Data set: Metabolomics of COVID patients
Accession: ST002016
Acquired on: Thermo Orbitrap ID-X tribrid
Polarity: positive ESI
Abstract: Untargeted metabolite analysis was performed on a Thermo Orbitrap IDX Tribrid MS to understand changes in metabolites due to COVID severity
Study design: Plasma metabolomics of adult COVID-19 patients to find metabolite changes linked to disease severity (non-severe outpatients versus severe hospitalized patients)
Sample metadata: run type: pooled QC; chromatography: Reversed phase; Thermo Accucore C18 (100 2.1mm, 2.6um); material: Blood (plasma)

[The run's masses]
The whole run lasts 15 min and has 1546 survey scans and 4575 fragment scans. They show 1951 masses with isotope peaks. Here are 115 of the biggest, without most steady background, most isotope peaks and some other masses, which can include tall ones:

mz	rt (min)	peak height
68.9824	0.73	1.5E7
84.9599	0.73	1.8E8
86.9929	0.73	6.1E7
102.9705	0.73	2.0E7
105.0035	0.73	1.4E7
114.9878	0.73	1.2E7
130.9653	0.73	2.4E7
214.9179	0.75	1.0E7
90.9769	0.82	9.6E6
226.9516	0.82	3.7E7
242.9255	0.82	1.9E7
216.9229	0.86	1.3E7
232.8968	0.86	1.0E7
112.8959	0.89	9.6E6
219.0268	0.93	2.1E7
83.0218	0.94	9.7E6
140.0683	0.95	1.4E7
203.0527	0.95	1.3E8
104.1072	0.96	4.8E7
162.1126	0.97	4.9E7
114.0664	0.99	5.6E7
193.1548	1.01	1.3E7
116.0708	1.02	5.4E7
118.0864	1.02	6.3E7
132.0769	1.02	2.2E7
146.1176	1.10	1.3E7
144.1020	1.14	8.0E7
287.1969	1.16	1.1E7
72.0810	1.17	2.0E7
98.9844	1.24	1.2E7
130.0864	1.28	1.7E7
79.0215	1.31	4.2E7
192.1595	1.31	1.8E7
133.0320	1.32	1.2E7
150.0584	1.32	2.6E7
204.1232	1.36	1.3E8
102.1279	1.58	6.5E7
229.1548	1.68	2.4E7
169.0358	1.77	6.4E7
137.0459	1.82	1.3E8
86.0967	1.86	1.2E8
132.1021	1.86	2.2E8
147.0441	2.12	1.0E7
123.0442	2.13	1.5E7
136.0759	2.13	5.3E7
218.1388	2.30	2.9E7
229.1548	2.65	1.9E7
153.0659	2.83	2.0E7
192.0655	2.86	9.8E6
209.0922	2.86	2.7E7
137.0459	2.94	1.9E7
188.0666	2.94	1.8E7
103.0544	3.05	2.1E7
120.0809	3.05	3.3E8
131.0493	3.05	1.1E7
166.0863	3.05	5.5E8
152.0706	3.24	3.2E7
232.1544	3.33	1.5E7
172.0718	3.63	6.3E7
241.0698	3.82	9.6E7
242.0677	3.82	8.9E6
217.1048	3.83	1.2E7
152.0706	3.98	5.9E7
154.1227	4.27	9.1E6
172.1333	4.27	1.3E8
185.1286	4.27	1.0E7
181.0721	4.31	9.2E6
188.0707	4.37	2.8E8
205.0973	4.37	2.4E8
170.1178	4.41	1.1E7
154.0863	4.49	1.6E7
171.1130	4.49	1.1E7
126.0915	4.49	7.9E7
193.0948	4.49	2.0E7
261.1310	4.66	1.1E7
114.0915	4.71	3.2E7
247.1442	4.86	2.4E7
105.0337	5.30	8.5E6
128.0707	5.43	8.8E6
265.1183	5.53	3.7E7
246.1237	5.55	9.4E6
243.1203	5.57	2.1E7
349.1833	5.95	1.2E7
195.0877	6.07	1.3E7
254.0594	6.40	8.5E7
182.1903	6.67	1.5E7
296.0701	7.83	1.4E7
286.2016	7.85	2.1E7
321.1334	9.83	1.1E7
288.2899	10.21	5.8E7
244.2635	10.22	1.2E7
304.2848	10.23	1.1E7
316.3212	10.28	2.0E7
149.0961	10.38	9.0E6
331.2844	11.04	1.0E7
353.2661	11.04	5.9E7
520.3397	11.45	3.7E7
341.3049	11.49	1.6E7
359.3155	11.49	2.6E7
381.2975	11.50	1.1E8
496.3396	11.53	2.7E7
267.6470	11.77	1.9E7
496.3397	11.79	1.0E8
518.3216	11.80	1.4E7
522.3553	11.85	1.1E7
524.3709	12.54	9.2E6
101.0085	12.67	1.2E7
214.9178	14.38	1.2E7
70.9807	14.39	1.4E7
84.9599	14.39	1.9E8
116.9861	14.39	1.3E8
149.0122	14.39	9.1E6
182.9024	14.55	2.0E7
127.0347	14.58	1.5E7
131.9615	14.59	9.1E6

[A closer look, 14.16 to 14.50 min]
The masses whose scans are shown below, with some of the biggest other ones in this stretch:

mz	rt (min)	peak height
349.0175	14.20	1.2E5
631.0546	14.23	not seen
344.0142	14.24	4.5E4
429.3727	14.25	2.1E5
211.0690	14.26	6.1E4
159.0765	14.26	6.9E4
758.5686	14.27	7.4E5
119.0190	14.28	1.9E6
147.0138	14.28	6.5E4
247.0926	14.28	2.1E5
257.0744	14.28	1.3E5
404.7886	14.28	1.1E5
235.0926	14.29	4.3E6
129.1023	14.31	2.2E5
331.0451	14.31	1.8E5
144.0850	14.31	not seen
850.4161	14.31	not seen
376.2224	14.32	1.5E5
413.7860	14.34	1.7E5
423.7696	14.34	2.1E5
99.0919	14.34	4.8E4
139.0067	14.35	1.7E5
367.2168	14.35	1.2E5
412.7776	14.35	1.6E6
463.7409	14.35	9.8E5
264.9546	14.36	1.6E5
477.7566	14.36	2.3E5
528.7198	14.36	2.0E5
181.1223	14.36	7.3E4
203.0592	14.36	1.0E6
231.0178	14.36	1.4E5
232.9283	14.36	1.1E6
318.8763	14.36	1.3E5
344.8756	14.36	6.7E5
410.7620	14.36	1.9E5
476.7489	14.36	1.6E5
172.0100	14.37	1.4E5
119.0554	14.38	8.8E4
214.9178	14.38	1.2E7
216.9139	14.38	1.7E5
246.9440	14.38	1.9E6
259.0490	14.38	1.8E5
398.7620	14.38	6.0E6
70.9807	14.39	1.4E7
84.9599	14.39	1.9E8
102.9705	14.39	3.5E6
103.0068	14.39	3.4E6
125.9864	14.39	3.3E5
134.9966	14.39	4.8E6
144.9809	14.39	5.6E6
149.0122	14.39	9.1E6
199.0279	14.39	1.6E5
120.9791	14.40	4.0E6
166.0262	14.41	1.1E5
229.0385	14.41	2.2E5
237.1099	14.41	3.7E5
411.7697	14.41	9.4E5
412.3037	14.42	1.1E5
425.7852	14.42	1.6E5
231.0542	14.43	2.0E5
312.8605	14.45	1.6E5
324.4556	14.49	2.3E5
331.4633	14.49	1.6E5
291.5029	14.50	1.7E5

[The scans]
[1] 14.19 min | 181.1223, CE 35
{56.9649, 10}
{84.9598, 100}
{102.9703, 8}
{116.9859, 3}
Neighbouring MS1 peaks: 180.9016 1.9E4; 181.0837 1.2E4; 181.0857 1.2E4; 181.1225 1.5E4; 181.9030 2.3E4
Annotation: Tentative composition C11H17O2+. The call may need more than this one scan. Much of the strong signal is not assigned to this ion. The spectrum may be mixed.

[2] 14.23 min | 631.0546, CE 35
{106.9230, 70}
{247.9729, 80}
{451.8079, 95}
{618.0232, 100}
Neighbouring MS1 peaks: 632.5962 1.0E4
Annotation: Reads as inorganic or metal-containing ion.

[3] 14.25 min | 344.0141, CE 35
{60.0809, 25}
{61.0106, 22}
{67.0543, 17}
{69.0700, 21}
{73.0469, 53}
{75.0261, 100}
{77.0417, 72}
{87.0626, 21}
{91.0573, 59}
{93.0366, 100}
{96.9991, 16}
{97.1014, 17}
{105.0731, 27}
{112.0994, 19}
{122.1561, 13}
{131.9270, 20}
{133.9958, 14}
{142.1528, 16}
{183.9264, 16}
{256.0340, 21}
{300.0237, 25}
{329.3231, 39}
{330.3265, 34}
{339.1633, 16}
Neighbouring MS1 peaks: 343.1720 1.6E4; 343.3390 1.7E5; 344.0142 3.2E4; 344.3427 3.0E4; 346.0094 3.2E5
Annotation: Low-mass fragments fit 97.1014 C7H13+, 69.0700 C5H9+, 67.0543 C5H7+, 60.0809 C3H10N+. No formula scored well. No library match. The spectrum may be mixed.

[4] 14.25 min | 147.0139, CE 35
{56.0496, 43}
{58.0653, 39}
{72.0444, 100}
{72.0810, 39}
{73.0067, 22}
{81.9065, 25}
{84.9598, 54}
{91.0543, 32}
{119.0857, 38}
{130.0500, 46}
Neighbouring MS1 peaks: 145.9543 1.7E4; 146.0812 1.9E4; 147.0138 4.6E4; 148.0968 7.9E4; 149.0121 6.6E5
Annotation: No formula scored well. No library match.

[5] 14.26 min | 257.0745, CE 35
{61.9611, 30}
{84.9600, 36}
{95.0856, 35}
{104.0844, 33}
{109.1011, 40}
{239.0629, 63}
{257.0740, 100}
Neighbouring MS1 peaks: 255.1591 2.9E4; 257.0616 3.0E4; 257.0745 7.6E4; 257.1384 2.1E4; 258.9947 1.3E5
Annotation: Tentative composition C8H14N2NaO6+. Another ion of the same compound would help confirm this.

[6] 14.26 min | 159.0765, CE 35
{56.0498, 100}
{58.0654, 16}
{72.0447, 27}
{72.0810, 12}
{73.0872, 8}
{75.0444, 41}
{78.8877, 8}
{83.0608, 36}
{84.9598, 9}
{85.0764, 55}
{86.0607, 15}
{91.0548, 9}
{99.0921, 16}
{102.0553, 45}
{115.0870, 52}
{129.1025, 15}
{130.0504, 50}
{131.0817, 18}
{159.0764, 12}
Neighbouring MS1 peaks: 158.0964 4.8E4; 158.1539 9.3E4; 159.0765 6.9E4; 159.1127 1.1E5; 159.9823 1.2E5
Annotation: Ion formula C6H11N2O3+; adduct and structure open.
Assigned peaks:
56.0498 C3H6N+
58.0654 C3H8N+
72.0447 C3H6NO+
72.0810 C4H10N+
75.0444 C3H7O2+
83.0608 C4H7N2+
85.0764 C4H9N2+
86.0607 C4H8NO+
102.0553 C4H8NO2+
115.0870 C5H11N2O+
130.0504 C5H8NO3+
131.0817 C5H11N2O2+
159.0764 precursor

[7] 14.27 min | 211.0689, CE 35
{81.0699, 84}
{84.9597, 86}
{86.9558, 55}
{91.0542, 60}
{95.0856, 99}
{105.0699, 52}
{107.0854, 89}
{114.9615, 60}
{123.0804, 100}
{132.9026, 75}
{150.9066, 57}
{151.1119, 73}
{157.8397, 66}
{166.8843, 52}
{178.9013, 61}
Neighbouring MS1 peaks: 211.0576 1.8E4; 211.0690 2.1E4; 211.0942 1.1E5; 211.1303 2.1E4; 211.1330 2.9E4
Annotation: Tentative composition C7H12N2NaO4+. Another ion of the same compound would help confirm this. Much of the strong signal is not assigned to this ion. The spectrum may be mixed.

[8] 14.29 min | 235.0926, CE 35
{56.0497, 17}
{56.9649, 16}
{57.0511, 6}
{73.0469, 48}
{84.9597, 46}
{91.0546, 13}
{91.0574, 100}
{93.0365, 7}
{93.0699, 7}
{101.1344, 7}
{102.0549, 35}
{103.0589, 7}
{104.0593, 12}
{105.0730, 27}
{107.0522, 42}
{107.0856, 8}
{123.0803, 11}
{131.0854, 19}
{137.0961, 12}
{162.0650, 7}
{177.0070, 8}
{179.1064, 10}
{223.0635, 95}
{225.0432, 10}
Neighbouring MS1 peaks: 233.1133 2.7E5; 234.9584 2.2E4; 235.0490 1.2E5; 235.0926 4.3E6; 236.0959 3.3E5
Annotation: Tentative composition C8H15N2O6+. Much of the strong signal is not assigned to this ion.

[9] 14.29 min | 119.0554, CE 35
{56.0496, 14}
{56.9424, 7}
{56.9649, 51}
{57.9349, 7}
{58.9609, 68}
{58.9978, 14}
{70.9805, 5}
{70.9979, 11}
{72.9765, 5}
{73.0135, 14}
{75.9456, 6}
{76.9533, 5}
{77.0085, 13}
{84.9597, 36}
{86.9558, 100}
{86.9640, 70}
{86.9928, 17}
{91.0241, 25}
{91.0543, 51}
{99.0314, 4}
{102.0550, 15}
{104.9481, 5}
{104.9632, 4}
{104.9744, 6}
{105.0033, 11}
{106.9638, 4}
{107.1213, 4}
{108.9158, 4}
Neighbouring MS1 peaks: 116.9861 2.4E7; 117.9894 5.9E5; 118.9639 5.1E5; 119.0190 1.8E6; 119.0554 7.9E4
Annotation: No formula scored well. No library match. The spectrum may be mixed.

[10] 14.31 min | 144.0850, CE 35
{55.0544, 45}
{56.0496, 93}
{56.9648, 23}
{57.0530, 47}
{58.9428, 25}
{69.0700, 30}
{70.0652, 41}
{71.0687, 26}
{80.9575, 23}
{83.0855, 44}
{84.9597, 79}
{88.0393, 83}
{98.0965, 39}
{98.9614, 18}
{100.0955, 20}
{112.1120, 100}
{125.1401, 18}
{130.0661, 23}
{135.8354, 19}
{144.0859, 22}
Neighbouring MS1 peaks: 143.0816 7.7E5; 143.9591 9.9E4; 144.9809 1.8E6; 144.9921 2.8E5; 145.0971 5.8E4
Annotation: Ion formula C6H11N2O2+; adduct and structure open. The selected precursor is its M+1 isotope peak.

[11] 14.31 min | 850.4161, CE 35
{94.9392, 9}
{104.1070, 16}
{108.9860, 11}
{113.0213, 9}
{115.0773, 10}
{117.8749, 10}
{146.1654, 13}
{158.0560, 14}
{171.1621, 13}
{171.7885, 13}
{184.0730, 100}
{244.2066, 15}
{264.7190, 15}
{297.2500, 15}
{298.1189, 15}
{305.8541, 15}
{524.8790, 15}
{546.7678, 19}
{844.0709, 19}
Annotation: Low-mass fragments fit 146.1654 C7H20N3+, 104.1070 C5H14NO+. Often a marker: 104.1070 (choline); isomers are possible. No formula scored well. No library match.

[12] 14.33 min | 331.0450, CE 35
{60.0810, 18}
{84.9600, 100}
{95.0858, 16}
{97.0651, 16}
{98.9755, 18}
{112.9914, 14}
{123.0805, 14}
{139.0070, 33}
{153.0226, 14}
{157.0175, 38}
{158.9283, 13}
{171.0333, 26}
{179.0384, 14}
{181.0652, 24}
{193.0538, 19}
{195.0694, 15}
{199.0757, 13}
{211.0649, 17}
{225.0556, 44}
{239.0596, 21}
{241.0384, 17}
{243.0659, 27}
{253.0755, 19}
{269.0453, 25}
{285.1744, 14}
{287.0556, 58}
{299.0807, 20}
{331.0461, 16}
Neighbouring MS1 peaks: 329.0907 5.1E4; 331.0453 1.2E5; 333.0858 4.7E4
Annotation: Mass differences fit CO2 to 287.0556. Low-mass fragments fit 123.0805 C8H11O+, 97.0651 C6H9O+, 95.0858 C7H11+, 60.0810 C3H10N+. No formula scored well. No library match.

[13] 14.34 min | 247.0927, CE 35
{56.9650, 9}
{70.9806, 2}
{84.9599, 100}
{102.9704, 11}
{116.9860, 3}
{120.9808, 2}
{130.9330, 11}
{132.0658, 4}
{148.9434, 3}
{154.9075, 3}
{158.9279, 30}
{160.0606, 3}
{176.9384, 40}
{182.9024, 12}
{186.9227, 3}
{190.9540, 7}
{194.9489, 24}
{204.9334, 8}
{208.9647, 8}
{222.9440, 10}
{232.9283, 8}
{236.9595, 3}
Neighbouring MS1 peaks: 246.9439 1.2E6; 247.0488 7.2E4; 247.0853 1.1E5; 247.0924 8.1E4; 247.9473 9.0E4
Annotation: Ion formula C9H15N2O6+; adduct and structure open. This scan alone may not settle the call. Much of the strong signal is not assigned to this ion. The spectrum may be mixed.

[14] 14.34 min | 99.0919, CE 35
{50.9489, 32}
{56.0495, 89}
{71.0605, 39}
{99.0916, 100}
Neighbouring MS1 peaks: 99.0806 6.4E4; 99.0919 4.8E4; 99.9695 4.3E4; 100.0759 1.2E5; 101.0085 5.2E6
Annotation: Tentative composition C5H11N2+. The spectrum may be mixed.
Assigned peaks:
56.0495 C3H6N+
71.0605 C3H7N2+
99.0916 precursor

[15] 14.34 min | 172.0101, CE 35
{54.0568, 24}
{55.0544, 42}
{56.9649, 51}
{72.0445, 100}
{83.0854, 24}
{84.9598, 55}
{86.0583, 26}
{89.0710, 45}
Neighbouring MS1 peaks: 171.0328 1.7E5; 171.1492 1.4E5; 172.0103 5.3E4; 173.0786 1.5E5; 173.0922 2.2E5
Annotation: No formula scored well. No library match.

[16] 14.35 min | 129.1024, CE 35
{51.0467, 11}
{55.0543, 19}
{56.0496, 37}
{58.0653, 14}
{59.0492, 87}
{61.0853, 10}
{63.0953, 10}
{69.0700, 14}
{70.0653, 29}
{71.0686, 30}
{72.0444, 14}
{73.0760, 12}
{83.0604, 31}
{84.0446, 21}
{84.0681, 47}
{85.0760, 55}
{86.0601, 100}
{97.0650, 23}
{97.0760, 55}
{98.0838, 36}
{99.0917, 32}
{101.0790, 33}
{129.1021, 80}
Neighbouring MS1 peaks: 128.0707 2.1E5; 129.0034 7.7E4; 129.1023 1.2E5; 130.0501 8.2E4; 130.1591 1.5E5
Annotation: Ion formula C6H13N2O+; adduct and structure open.
Assigned peaks:
55.0543 C4H7+
56.0496 C3H6N+
58.0653 C3H8N+
59.0492 C3H7O+
69.0700 C5H9+
70.0653 C4H8N+
72.0444 C3H6NO+
73.0760 C3H9N2+
83.0604 C4H7N2+
84.0446 C4H6NO+
85.0760 C4H9N2+
86.0601 C4H8NO+
97.0760 C5H9N2+
99.0917 C5H11N2+
129.1021 precursor
Possible structures for C6H12N2O [M+H]+ (probability):
0.13 1-(methoxymethyl)-3-methyl-2H-imidazole, COCN1C=CN(C)C1
0.06 3-oxa-1,5-diazabicyclo[3.2.2]nonane, C1CN2CCN1COC2
0.81 not listed

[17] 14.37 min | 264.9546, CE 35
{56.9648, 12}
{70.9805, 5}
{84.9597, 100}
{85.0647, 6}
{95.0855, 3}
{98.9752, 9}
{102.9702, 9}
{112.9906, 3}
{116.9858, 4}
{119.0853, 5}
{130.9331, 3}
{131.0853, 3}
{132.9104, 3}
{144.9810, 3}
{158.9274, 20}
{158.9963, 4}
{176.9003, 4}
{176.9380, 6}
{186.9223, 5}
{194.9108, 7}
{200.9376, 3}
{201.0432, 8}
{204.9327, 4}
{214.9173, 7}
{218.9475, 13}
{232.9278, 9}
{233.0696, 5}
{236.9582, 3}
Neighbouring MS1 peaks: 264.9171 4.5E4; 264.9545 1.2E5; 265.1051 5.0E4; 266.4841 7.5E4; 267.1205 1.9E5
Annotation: Reads as inorganic or metal-containing ion.

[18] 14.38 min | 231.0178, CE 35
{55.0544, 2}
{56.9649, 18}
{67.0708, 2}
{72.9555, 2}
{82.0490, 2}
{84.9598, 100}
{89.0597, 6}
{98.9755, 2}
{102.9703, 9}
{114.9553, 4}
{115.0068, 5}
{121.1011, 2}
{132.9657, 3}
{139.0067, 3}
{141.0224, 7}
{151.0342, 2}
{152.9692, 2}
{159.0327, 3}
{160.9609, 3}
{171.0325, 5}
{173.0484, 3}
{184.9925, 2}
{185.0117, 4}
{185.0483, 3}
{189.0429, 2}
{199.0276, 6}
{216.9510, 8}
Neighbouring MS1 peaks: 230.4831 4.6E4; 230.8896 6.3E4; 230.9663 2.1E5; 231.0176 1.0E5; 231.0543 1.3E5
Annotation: Mass differences fit C6H10O4 to 84.9598. Low-mass fragments fit 89.0597 C4H9O2+. No formula scored well. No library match. The spectrum may be mixed.

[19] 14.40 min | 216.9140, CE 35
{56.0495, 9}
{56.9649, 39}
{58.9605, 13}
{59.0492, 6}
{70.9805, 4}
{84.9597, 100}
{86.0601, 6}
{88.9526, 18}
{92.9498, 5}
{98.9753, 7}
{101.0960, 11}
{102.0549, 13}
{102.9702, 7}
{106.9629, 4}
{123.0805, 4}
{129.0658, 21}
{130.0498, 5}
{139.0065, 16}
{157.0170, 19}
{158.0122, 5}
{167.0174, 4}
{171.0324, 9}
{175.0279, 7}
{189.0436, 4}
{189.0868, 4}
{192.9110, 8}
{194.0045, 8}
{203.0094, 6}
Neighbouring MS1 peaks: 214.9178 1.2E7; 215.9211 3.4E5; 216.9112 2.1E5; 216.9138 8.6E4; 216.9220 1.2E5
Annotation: No formula scored well. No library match. The spectrum may be mixed.

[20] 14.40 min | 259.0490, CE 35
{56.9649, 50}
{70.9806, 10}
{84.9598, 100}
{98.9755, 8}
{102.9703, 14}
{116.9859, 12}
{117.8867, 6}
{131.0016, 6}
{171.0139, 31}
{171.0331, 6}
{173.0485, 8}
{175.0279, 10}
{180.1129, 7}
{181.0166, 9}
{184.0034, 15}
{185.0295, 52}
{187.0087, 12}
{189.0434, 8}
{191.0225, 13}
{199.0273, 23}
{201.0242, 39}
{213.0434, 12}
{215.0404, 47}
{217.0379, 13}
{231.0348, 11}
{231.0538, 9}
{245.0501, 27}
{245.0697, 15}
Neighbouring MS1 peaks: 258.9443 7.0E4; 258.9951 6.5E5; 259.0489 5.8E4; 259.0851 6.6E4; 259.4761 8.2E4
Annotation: No formula scored well. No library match. The spectrum may be mixed.

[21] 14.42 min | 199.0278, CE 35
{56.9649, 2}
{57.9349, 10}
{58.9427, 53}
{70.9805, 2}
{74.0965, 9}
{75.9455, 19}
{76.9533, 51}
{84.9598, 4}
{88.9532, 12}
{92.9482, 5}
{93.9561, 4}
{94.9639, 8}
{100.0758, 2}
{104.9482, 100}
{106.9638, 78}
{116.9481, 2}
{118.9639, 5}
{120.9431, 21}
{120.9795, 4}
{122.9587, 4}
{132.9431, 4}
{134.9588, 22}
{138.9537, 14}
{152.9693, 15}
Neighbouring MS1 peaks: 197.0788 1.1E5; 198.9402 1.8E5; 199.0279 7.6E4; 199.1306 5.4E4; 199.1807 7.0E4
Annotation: Reads as inorganic or metal-containing ion. The spectrum may be mixed.

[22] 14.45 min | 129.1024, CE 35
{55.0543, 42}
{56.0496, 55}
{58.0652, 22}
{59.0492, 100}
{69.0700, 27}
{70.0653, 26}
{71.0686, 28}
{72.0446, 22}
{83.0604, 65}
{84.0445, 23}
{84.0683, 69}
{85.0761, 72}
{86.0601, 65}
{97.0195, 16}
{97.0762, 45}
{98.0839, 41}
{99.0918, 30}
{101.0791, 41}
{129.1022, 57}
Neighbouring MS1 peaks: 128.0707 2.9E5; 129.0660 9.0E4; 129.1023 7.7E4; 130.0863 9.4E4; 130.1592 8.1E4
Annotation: Ion formula C6H13N2O+; adduct and structure open.
Assigned peaks:
55.0543 C4H7+
56.0496 C3H6N+
58.0652 C3H8N+
59.0492 C3H7O+
69.0700 C5H9+
70.0653 C4H8N+
72.0446 C3H6NO+
83.0604 C4H7N2+
84.0445 C4H6NO+
85.0761 C4H9N2+
86.0601 C4H8NO+
97.0762 C5H9N2+
99.0918 C5H11N2+
129.1022 precursor
Possible structures for C6H12N2O [M+H]+ (probability):
0.13 1-(methoxymethyl)-3-methyl-2H-imidazole, COCN1C=CN(C)C1
0.06 3-oxa-1,5-diazabicyclo[3.2.2]nonane, C1CN2CCN1COC2
0.81 not listed

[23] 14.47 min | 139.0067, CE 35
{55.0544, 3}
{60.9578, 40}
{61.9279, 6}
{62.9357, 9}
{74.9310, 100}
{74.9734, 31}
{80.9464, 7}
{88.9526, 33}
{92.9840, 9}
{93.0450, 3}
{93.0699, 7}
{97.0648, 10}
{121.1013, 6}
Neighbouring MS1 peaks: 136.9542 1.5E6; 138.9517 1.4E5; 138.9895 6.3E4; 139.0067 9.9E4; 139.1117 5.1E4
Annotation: Reads as inorganic or metal-containing ion. The spectrum may be mixed.

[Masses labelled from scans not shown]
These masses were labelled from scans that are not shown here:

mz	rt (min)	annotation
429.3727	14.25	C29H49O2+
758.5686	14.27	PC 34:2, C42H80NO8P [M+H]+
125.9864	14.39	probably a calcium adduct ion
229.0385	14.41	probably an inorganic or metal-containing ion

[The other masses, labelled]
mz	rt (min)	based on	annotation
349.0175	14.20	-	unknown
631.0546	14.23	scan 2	probably an inorganic or metal-containing ion (not in the survey scan, so doubtful)
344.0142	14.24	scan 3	unknown
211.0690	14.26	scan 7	tentatively C7H12N2NaO4+ (the spectrum may be mixed)
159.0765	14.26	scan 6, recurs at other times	C6H11N2O3+ (perhaps background, or a peak's tail)
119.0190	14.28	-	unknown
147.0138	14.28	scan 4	unknown
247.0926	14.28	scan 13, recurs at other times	probably C9H15N2O6+ (the spectrum may be mixed) (perhaps background, or a peak's tail)
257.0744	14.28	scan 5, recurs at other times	tentatively C8H14N2NaO6+ (perhaps background, or a peak's tail)
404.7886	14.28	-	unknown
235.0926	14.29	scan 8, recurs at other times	tentatively C8H15N2O6+ (the spectrum may be mixed) (perhaps background, or a peak's tail)
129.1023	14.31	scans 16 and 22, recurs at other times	C6H13N2O+ (perhaps background, or a peak's tail)
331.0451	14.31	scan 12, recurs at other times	unknown (perhaps background, or a peak's tail)
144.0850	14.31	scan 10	perhaps an isotope peak of C6H11N2O2+ (not in the survey scan, so doubtful)
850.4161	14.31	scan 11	unknown
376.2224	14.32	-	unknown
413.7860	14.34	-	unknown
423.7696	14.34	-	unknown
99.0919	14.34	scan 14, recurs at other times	tentatively C5H11N2+ (the spectrum may be mixed) (perhaps background, or a peak's tail)
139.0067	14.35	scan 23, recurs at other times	probably an inorganic or metal-containing ion (perhaps background, or a peak's tail)
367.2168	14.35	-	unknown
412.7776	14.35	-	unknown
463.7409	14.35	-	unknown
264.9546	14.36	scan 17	probably an inorganic or metal-containing ion
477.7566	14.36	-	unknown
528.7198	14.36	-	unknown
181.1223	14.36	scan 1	tentatively C11H17O2+ (the spectrum may be mixed)
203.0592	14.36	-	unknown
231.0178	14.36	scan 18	unknown
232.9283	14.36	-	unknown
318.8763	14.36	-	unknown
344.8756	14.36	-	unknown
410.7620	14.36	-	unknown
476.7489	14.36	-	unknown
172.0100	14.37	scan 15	unknown
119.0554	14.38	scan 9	unknown
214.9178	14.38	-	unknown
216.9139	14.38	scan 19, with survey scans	probably an isotope peak of 214.9177
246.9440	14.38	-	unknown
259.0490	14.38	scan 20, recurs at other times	unknown (perhaps background, or a peak's tail)
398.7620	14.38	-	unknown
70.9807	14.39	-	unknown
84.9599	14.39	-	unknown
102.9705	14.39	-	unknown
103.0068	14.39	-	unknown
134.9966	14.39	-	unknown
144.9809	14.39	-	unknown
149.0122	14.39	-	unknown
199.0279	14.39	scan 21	probably an inorganic or metal-containing ion
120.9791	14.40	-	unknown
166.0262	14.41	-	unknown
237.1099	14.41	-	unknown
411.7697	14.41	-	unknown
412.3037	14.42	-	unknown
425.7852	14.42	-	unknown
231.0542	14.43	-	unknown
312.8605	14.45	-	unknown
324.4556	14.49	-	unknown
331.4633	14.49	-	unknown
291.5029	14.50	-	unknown